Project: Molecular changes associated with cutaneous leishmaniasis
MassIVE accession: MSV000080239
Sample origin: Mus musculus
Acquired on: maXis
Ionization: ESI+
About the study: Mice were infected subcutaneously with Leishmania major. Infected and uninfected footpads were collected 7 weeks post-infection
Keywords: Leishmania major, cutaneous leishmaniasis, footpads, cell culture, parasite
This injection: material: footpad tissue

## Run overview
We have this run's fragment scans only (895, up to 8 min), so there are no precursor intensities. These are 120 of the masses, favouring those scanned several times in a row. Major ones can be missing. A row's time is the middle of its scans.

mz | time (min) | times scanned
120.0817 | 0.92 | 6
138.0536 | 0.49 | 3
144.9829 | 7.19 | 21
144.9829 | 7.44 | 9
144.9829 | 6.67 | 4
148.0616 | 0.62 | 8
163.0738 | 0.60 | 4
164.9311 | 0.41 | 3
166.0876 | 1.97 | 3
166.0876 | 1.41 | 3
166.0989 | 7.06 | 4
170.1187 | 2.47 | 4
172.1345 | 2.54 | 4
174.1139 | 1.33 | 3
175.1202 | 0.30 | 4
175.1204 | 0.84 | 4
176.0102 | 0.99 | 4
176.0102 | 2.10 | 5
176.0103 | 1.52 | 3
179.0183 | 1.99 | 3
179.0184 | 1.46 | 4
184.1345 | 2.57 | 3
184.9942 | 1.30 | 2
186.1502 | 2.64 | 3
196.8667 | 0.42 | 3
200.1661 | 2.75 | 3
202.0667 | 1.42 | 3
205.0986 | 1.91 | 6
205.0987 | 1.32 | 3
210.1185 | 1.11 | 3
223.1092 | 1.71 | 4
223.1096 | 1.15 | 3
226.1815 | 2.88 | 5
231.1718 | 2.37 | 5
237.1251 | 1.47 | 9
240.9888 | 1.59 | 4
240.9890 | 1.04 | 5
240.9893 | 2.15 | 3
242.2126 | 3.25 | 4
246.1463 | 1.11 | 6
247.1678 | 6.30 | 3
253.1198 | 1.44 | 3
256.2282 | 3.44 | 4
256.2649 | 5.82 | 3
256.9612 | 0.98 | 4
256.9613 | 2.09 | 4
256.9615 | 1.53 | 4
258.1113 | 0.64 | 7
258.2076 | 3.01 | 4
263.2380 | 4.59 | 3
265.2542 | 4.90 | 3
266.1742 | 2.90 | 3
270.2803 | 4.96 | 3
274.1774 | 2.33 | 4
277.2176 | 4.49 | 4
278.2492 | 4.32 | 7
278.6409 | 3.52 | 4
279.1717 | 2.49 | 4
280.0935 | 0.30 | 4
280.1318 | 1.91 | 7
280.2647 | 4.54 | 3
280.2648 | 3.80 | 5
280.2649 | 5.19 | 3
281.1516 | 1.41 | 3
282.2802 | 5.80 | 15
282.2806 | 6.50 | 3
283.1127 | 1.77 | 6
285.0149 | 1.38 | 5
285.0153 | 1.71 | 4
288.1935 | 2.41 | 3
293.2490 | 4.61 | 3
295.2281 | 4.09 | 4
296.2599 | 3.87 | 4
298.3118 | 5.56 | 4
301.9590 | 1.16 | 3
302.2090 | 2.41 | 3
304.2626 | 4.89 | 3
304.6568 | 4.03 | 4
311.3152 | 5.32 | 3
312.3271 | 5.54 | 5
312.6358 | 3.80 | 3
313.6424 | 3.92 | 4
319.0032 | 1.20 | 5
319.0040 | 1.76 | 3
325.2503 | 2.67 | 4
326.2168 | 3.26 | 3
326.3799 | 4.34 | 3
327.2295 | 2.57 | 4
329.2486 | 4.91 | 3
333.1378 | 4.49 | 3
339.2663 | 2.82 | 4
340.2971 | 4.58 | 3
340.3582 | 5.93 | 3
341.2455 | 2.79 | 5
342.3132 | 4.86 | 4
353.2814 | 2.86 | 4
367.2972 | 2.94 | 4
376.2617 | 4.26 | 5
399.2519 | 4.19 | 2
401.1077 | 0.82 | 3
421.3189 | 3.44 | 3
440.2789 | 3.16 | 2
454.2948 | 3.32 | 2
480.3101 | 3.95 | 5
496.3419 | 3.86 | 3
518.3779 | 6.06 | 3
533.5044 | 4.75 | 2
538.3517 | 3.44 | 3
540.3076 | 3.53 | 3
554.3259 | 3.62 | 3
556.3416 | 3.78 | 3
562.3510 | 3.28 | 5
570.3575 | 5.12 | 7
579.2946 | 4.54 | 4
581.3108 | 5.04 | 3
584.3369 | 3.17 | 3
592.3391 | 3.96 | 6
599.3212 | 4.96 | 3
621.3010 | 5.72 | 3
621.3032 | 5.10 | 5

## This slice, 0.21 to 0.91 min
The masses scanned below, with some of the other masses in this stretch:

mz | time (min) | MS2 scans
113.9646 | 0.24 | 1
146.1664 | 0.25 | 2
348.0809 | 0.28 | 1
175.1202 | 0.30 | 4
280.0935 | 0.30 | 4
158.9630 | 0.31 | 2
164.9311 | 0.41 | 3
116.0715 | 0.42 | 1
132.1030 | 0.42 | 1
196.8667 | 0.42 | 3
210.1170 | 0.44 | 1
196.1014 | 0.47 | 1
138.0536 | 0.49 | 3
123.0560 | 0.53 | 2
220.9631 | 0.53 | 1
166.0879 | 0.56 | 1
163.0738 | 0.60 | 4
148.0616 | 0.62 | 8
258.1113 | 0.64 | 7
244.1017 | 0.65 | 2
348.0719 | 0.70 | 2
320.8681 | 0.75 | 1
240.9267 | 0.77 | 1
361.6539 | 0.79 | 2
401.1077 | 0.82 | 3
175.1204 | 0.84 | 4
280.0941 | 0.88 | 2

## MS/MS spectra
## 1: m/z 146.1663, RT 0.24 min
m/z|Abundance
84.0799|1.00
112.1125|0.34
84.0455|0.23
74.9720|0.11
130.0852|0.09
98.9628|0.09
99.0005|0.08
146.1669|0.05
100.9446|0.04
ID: Composition C7H20N3+; not identified further. Some main peaks are unassigned, so the spectrum may be mixed.

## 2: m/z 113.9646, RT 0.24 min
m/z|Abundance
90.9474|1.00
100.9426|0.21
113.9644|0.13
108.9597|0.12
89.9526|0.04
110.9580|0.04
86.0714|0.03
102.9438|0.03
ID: Reads as iron adduct ion (FeC2H4NO+). A better scan would help confirm this.

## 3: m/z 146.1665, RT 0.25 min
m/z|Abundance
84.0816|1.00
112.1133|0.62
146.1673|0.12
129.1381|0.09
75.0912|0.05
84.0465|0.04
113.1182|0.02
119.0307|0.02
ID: Composition C7H20N3+; not identified further. Some main peaks are unassigned, so the spectrum may be mixed.

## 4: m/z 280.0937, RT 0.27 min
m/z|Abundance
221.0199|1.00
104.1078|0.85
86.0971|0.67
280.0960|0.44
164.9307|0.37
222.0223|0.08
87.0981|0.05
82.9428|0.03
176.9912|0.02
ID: Best structure, with high confidence: Glycero-3-phosphocholine, C[N+](C)(C)CCOP(=O)([O-])OCC(O)CO (C8H20NO6P, [M+Na]+).
Candidates for C8H20NO6P [M+Na]+, with the chance of each: Glycero-3-phosphocholine, C[N+](C)(C)CCOP(=O)([O-])OCC(O)CO (96%) | none of these (4%)
Fragment ions: 86.0971 = C5H12N+ | 104.1078 = C5H14NO+ choline | 221.0199 = C5H11NaO6P+ from *CCOP(=O)([O-])OCC(O)CO

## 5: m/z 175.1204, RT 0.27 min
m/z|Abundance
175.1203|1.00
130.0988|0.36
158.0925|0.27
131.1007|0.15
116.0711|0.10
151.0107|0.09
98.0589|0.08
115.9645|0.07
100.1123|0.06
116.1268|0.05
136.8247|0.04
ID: [M+H]+ of C6H14N4O2; best candidate, uncertain: Arginine, NC(N)=NCCCC(N)C(=O)O. Likely class: Carboxylic acids and derivatives.
Candidates for C6H14N4O2 [M+H]+, with the chance of each: Arginine, NC(N)=NCCCC(N)C(=O)O (61%) | 3-N-propylpropanedihydrazide, CCCN(N)C(=O)CC(=O)NN (5%) | none of these (34%)
Fragment ions: 116.0711 = C5H10NO2+ (CH5N3 lost) | 130.0988 = C5H12N3O+ (CH3NO lost) | 158.0925 = C6H12N3O2+ (NH3 lost) | 175.1203 = precursor

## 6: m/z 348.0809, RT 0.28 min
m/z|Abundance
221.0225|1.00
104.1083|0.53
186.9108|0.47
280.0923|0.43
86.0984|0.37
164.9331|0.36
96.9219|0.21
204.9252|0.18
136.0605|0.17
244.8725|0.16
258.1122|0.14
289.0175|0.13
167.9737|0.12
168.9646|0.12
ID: By mass alone: 104.1083 C5H14NO+, 86.0984 C5H12N+. Often a marker: 104.1083 (choline), 86.0984 (leucine or isoleucine immonium); isomers are possible.

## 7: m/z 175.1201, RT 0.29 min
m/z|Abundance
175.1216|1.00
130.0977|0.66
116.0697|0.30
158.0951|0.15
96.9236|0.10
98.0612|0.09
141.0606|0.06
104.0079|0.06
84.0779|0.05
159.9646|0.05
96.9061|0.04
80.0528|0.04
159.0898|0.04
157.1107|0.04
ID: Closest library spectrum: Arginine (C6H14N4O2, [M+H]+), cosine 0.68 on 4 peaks; too weak to name it. Ranked ion formulas (unconfirmed): C6H15N4O2+ 0.80. Top candidate: [M+H]+ of C6H14N4O2. If C6H15N4O2+: assigned ions: 159.0898 C5H11N4O2+, 130.0977 C5H12N3O+, 116.0697 C5H10NO2+, 98.0612 C5H8NO+. Mass differences fit NH3 to 158.0951, CH3NO to 130.0977.

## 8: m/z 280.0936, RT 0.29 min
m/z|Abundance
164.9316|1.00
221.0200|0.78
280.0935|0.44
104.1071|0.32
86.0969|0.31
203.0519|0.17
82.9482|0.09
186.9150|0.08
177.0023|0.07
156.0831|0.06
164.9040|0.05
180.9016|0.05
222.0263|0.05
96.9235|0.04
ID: Composition C8H20NNaO6P+; not identified further. Likely class: Glycerophospholipids.
Fragment ions: 86.0969 = C5H12N+ | 104.1071 = C5H14NO+ | 221.0200 = C5H11NaO6P+ (C3H9N lost) | 280.0935 = precursor

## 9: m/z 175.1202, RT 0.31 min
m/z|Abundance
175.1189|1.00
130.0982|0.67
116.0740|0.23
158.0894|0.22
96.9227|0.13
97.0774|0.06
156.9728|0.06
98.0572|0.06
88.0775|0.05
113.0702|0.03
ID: Likely Arginine, NC(N)=NCCCC(N)C(=O)O (C6H14N4O2, [M+H]+).
Candidates for C6H14N4O2 [M+H]+, with the chance of each: Arginine, NC(N)=NCCCC(N)C(=O)O (87%) | none of these (13%)
Fragment ions: 88.0775 = C4H10NO+ (C2H5N3O lost) | 97.0774 = C5H9N2+ (CH6N2O2 lost) | 113.0702 = C5H9N2O+ (CH6N2O lost) | 130.0982 = C5H12N3O+ (CH3NO lost) | 175.1189 = precursor

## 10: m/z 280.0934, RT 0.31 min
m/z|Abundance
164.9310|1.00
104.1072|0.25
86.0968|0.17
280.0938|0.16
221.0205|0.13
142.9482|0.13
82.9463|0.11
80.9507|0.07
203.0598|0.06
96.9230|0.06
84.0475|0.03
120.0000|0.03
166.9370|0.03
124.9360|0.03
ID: Composition C8H20NNaO6P+; not identified further. Some main peaks are unassigned, so the spectrum may be mixed.

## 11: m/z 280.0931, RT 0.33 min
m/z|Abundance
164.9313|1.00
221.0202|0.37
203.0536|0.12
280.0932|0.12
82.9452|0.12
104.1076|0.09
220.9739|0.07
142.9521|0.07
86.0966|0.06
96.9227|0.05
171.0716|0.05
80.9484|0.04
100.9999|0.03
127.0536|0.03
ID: Composition C8H20NNaO6P+; not identified further. Some main peaks are unassigned, so the spectrum may be mixed.

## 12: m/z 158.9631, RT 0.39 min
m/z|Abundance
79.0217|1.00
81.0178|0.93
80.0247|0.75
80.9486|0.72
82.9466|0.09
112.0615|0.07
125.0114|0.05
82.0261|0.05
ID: Reads as salt cluster ion. A better scan would help confirm this.

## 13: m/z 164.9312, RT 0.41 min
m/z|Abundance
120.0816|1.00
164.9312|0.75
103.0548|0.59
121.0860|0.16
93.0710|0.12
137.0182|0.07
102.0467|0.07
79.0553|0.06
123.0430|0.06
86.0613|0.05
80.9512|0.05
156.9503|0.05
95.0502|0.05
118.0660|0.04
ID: No confident match or formula.

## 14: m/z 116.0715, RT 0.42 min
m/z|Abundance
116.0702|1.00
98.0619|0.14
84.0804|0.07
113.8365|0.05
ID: Best ion formula, uncertain: C5H10NO2+. This ion alone may not settle the call.
Fragment ions: 98.0619 = C5H8NO+ (H2O lost) | 116.0702 = precursor

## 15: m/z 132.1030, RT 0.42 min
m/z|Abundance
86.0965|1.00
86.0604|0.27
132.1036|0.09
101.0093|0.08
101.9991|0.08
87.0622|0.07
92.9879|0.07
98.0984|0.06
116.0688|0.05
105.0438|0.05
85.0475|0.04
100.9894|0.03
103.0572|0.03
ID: Ion C6H14NO2+, likely [M+H]+ of C6H13NO2; structure open. A better scan would help confirm this.
Candidates for C6H13NO2 [M+H]+, with the chance of each: Leucine, CC(C)CC(N)C(=O)O (40%) | Isoleucine, CCC(C)C(N)C(=O)O (4%) | none of these (56%)
Fragment ions: 86.0604 = C4H8NO+ (C2H6O lost) | 86.0965 = C5H12N+ (CH2O2 lost) | 132.1036 = precursor

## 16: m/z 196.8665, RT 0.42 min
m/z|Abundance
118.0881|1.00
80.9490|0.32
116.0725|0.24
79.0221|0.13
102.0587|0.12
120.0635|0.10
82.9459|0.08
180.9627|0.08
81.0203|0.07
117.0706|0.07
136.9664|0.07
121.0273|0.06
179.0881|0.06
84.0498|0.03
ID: No annotation.

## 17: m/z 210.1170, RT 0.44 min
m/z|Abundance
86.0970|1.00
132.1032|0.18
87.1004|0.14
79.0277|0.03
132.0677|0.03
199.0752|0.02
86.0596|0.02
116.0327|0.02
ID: Ranked ion formulas (unconfirmed): C8H20NO3S+ 0.31. By mass alone: 86.0970 C5H12N+. Often a marker: 86.0970 (leucine or isoleucine immonium); isomers are possible.

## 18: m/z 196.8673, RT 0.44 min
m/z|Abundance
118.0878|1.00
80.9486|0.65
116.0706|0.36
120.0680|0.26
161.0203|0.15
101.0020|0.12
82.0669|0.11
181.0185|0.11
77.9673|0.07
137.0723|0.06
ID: Unknown.

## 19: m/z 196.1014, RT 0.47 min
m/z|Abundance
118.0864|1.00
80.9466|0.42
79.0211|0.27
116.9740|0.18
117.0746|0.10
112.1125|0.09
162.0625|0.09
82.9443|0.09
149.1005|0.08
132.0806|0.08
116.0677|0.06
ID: Best ion formula, uncertain: C7H18NO3S+. A better scan would help confirm this.
Fragment ions: 79.0211 = C2H7OS+ | 112.1125 = C7H14N+ | 117.0746 = C6H13S+ (CH5NO3 lost) | 118.0864 = C5H12NO2+ (C2H6OS lost)

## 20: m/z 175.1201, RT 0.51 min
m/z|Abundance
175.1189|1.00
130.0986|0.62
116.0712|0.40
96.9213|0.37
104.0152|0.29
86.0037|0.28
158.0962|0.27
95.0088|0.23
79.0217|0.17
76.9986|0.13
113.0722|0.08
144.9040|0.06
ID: [M+H]+ of C6H14N4O2; best candidate, uncertain: Arginine, NC(N)=NCCCC(N)C(=O)O.

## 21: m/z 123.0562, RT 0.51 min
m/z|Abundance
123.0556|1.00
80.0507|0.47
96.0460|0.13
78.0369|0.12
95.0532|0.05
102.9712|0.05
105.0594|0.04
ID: Likely Nicotinamide, NC(=O)c1cccnc1 (C6H6N2O, [M+H]+). Likely class: Pyridines and derivatives. A better scan would help confirm this.
Candidates for C6H6N2O [M+H]+, with the chance of each: Nicotinamide, NC(=O)c1cccnc1 (85%) | none of these (15%)
Fragment ions: 80.0507 = C5H6N+ (HNCO lost) | 96.0460 = C5H6NO+ (HCN lost) | 123.0556 = precursor

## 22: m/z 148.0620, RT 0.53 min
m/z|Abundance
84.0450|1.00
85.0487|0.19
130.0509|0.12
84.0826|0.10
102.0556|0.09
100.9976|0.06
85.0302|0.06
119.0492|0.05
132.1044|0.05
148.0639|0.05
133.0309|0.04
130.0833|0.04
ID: Tentative: glutamic acid (C5H9NO4, [M+H]+), O=C(O)CCC(N)C(=O)O, or a close isomer.
Fragment ions: 84.0450 = C4H6NO+ (CH2O2 + H2O lost) | 85.0302 = C4H5O2+ (CH5NO2 lost) | 102.0556 = C4H8NO2+ (CH2O2 lost) | 130.0509 = C5H8NO3+ (H2O lost)

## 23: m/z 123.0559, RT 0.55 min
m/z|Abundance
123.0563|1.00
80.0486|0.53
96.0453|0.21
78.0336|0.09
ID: Likely Nicotinamide, NC(=O)c1cccnc1 (C6H6N2O, [M+H]+). Likely class: Pyridines and derivatives.
Candidates for C6H6N2O [M+H]+, with the chance of each: Nicotinamide, NC(=O)c1cccnc1 (90%) | none of these (10%)
Fragment ions: 78.0336 = C5H4N+ (CH3NO lost) | 80.0486 = C5H6N+ (HNCO lost) | 96.0453 = C5H6NO+ (HCN lost) | 123.0563 = precursor

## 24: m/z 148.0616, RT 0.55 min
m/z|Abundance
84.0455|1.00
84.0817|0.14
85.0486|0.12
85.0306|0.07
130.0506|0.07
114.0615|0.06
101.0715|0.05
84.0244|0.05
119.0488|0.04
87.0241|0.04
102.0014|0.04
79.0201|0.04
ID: Best structure, with high confidence: glutamic acid, NC(CCC(=O)O)C(=O)O (C5H9NO4, [M+H]+). A better scan would help confirm this.
Candidates for C5H9NO4 [M+H]+, with the chance of each: glutamic acid, NC(CCC(=O)O)C(=O)O (91%) | none of these (9%)
Fragment ions: 84.0455 = C4H6NO+ (CH2O2 + H2O lost) | 130.0506 = C5H8NO3+ (H2O lost)

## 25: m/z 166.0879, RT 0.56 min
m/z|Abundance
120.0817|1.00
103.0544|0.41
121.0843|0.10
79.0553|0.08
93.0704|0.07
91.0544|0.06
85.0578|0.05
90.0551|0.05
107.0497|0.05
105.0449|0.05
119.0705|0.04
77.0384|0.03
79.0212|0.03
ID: C9H11NO2, seen as [M+H]+. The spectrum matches Phenylalanine, NC(Cc1ccccc1)C(=O)O (MSI level 2).
Fragment ions: 79.0553 = C6H7+ from *c1ccccc1 | 91.0544 = C7H7+ benzyl/tropylium | 93.0704 = C7H9+ from *Cc1ccccc1 | 103.0544 = C8H7+ (CH5NO2 lost) | 107.0497 = C7H7O+ (C2H5NO lost) | 120.0817 = C8H10N+ phenylalanine immonium

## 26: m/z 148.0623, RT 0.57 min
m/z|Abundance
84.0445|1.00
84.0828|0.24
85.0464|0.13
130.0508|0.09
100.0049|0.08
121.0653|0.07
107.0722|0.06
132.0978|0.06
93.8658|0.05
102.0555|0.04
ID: [M+H]+ of C5H9NO4; best candidate, uncertain: glutamic acid, NC(CCC(=O)O)C(=O)O.
Candidates for C5H9NO4 [M+H]+, with the chance of each: glutamic acid, NC(CCC(=O)O)C(=O)O (66%) | 4-amino-4-(dioxiran-3-yl)butanoic acid, NC(CCC(=O)O)C1OO1 (3%) | none of these (31%)
Fragment ions: 84.0445 = C4H6NO+ (CH2O2 + H2O lost) | 100.0049 = C3H2NO3+ | 102.0555 = C4H8NO2+ (CH2O2 lost) | 130.0508 = C5H8NO3+ (H2O lost)

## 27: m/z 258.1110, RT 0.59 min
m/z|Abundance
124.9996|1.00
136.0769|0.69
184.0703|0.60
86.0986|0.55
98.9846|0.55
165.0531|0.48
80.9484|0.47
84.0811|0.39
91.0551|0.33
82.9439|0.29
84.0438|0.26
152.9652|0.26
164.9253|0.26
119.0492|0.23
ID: Best ion formula, uncertain: C8H21NO6P+.

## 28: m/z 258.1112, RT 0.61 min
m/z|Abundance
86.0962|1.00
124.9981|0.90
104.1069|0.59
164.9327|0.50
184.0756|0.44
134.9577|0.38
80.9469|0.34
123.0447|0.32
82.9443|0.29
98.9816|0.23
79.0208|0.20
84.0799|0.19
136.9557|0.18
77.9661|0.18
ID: Composition C8H21NO6P+; not identified further.
Fragment ions: 84.0799 = C5H10N+ | 86.0962 = C5H12N+ | 104.1069 = C5H14NO+ | 123.0447 = C7H7O2+ | 124.9981 = C2H6O4P+ | 184.0756 = C5H15NO4P+ (C3H6O2 lost)

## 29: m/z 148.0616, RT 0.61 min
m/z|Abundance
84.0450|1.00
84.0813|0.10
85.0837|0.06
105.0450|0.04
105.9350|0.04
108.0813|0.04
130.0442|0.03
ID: Likely glutamic acid, NC(CCC(=O)O)C(=O)O (C5H9NO4, [M+H]+). Likely class: Carboxylic acids and derivatives.
Candidates for C5H9NO4 [M+H]+, with the chance of each: glutamic acid, NC(CCC(=O)O)C(=O)O (73%) | 5-Hydroxy-4-oxo-norvaline, NC(CC(=O)CO)C(=O)O (5%) | 4,5-dihydroxypyrrolidine-2-carboxylic acid, O=C(O)C1CC(O)C(O)N1 (3%) | none of these (19%)
Fragment ions: 84.0450 = C4H6NO+ (CH2O2 + H2O lost)

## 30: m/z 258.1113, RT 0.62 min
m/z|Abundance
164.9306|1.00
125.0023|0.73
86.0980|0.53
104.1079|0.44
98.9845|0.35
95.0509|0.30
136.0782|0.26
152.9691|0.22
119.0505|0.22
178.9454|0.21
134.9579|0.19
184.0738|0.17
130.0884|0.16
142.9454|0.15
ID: Best ion formula, uncertain: C8H21NO6P+.
Fragment ions: 86.0980 = C5H12N+ | 95.0509 = C6H7O+ | 98.9845 = H4O4P+ | 104.1079 = C5H14NO+ | 119.0505 = C8H7O+ | 130.0884 = C6H12NO2+ | 184.0738 = C5H15NO4P+ (C3H6O2 lost)

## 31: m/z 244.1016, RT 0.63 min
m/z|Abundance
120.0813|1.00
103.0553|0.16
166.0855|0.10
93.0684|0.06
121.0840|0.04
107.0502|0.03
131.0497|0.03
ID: Ranked ion formulas (unconfirmed): C11H18NO3S+ 0.18.

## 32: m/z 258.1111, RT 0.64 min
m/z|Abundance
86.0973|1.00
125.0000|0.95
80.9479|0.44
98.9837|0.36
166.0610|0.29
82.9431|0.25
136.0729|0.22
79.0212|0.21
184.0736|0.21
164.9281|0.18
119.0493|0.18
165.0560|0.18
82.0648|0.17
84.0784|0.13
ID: Composition C8H21NO6P+; not identified further.
Fragment ions: 82.0648 = C5H8N+ | 86.0973 = C5H12N+ | 98.9837 = H4O4P+ | 119.0493 = C8H7O+ | 125.0000 = C2H6O4P+ | 184.0736 = C5H15NO4P+ (C3H6O2 lost)

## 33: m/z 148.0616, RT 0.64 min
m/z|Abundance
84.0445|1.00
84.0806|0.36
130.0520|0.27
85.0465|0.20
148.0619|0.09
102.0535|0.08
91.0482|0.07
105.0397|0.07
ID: [M+H]+ of C5H9NO4; best candidate, uncertain: glutamic acid, NC(CCC(=O)O)C(=O)O. A better scan would help confirm this.
Candidates for C5H9NO4 [M+H]+, with the chance of each: glutamic acid, NC(CCC(=O)O)C(=O)O (59%) | 4-amino-4-(dioxiran-3-yl)butanoic acid, NC(CCC(=O)O)C1OO1 (3%) | none of these (38%)
Fragment ions: 84.0445 = C4H6NO+ (CH2O2 + H2O lost) | 102.0535 = C4H8NO2+ (CH2O2 lost) | 148.0619 = precursor

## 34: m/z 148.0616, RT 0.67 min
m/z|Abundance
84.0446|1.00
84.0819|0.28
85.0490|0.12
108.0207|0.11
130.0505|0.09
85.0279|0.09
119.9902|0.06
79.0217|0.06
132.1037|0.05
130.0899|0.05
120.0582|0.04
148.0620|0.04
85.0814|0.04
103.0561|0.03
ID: Best structure, with high confidence: glutamic acid, NC(CCC(=O)O)C(=O)O (C5H9NO4, [M+H]+). Likely class: Carboxylic acids and derivatives. A better scan would help confirm this.
Candidates for C5H9NO4 [M+H]+, with the chance of each: glutamic acid, NC(CCC(=O)O)C(=O)O (91%) | none of these (9%)
Fragment ions: 84.0446 = C4H6NO+ (CH2O2 + H2O lost) | 85.0279 = C4H5O2+ (CH5NO2 lost) | 130.0505 = C5H8NO3+ (H2O lost) | 148.0620 = precursor

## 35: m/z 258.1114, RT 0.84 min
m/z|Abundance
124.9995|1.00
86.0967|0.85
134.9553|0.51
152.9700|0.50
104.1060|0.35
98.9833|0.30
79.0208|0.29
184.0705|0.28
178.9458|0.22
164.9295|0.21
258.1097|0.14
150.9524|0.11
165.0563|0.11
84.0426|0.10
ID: Composition C8H21NO6P+; not identified further.
Fragment ions: 84.0426 = C4H6NO+ | 86.0967 = C5H12N+ | 98.9833 = H4O4P+ | 104.1060 = C5H14NO+ | 124.9995 = C2H6O4P+ | 258.1097 = precursor

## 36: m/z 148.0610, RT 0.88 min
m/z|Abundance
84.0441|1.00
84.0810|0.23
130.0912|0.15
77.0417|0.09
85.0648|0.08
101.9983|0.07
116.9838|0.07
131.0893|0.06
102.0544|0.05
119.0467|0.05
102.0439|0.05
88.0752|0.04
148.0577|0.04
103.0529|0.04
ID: Best structure, with high confidence: glutamic acid, NC(CCC(=O)O)C(=O)O (C5H9NO4, [M+H]+).
Candidates for C5H9NO4 [M+H]+, with the chance of each: glutamic acid, NC(CCC(=O)O)C(=O)O (93%) | none of these (7%)
Fragment ions: 84.0441 = C4H6NO+ (CH2O2 + H2O lost) | 102.0544 = C4H8NO2+ (CH2O2 lost)

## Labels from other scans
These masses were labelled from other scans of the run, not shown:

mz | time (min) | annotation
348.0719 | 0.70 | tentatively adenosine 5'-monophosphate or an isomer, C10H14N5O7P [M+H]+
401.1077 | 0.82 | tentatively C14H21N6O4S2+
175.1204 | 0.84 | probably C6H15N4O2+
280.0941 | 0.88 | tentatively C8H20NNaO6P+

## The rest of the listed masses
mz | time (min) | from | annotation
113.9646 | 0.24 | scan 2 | probably an iron adduct ion
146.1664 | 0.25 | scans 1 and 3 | probably C7H20N3+ (the spectrum may be mixed)
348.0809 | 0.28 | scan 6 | unknown
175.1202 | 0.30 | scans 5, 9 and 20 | likely Arginine, C6H14N4O2 [M+H]+
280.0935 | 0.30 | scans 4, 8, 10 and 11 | Glycero-3-phosphocholine, C8H20NO6P [M+Na]+
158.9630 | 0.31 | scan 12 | probably a salt cluster ion
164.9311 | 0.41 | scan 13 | unknown
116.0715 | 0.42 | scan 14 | tentatively C5H10NO2+
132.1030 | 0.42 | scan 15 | probably C6H13NO2 [M+H]+
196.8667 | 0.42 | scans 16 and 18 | unknown
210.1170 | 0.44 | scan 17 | unknown
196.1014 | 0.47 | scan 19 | tentatively C7H18NO3S+
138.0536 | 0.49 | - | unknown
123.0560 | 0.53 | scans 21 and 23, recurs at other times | likely Nicotinamide, C6H6N2O [M+H]+ (perhaps background, or a peak's tail)
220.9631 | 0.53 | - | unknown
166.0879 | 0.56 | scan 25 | putatively Phenylalanine, C9H11NO2 [M+H]+
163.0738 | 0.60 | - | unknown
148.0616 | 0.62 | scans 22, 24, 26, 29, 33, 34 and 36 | likely glutamic acid, C5H9NO4 [M+H]+
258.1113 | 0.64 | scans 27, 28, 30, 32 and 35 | tentatively C8H21NO6P+
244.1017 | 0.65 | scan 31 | unknown
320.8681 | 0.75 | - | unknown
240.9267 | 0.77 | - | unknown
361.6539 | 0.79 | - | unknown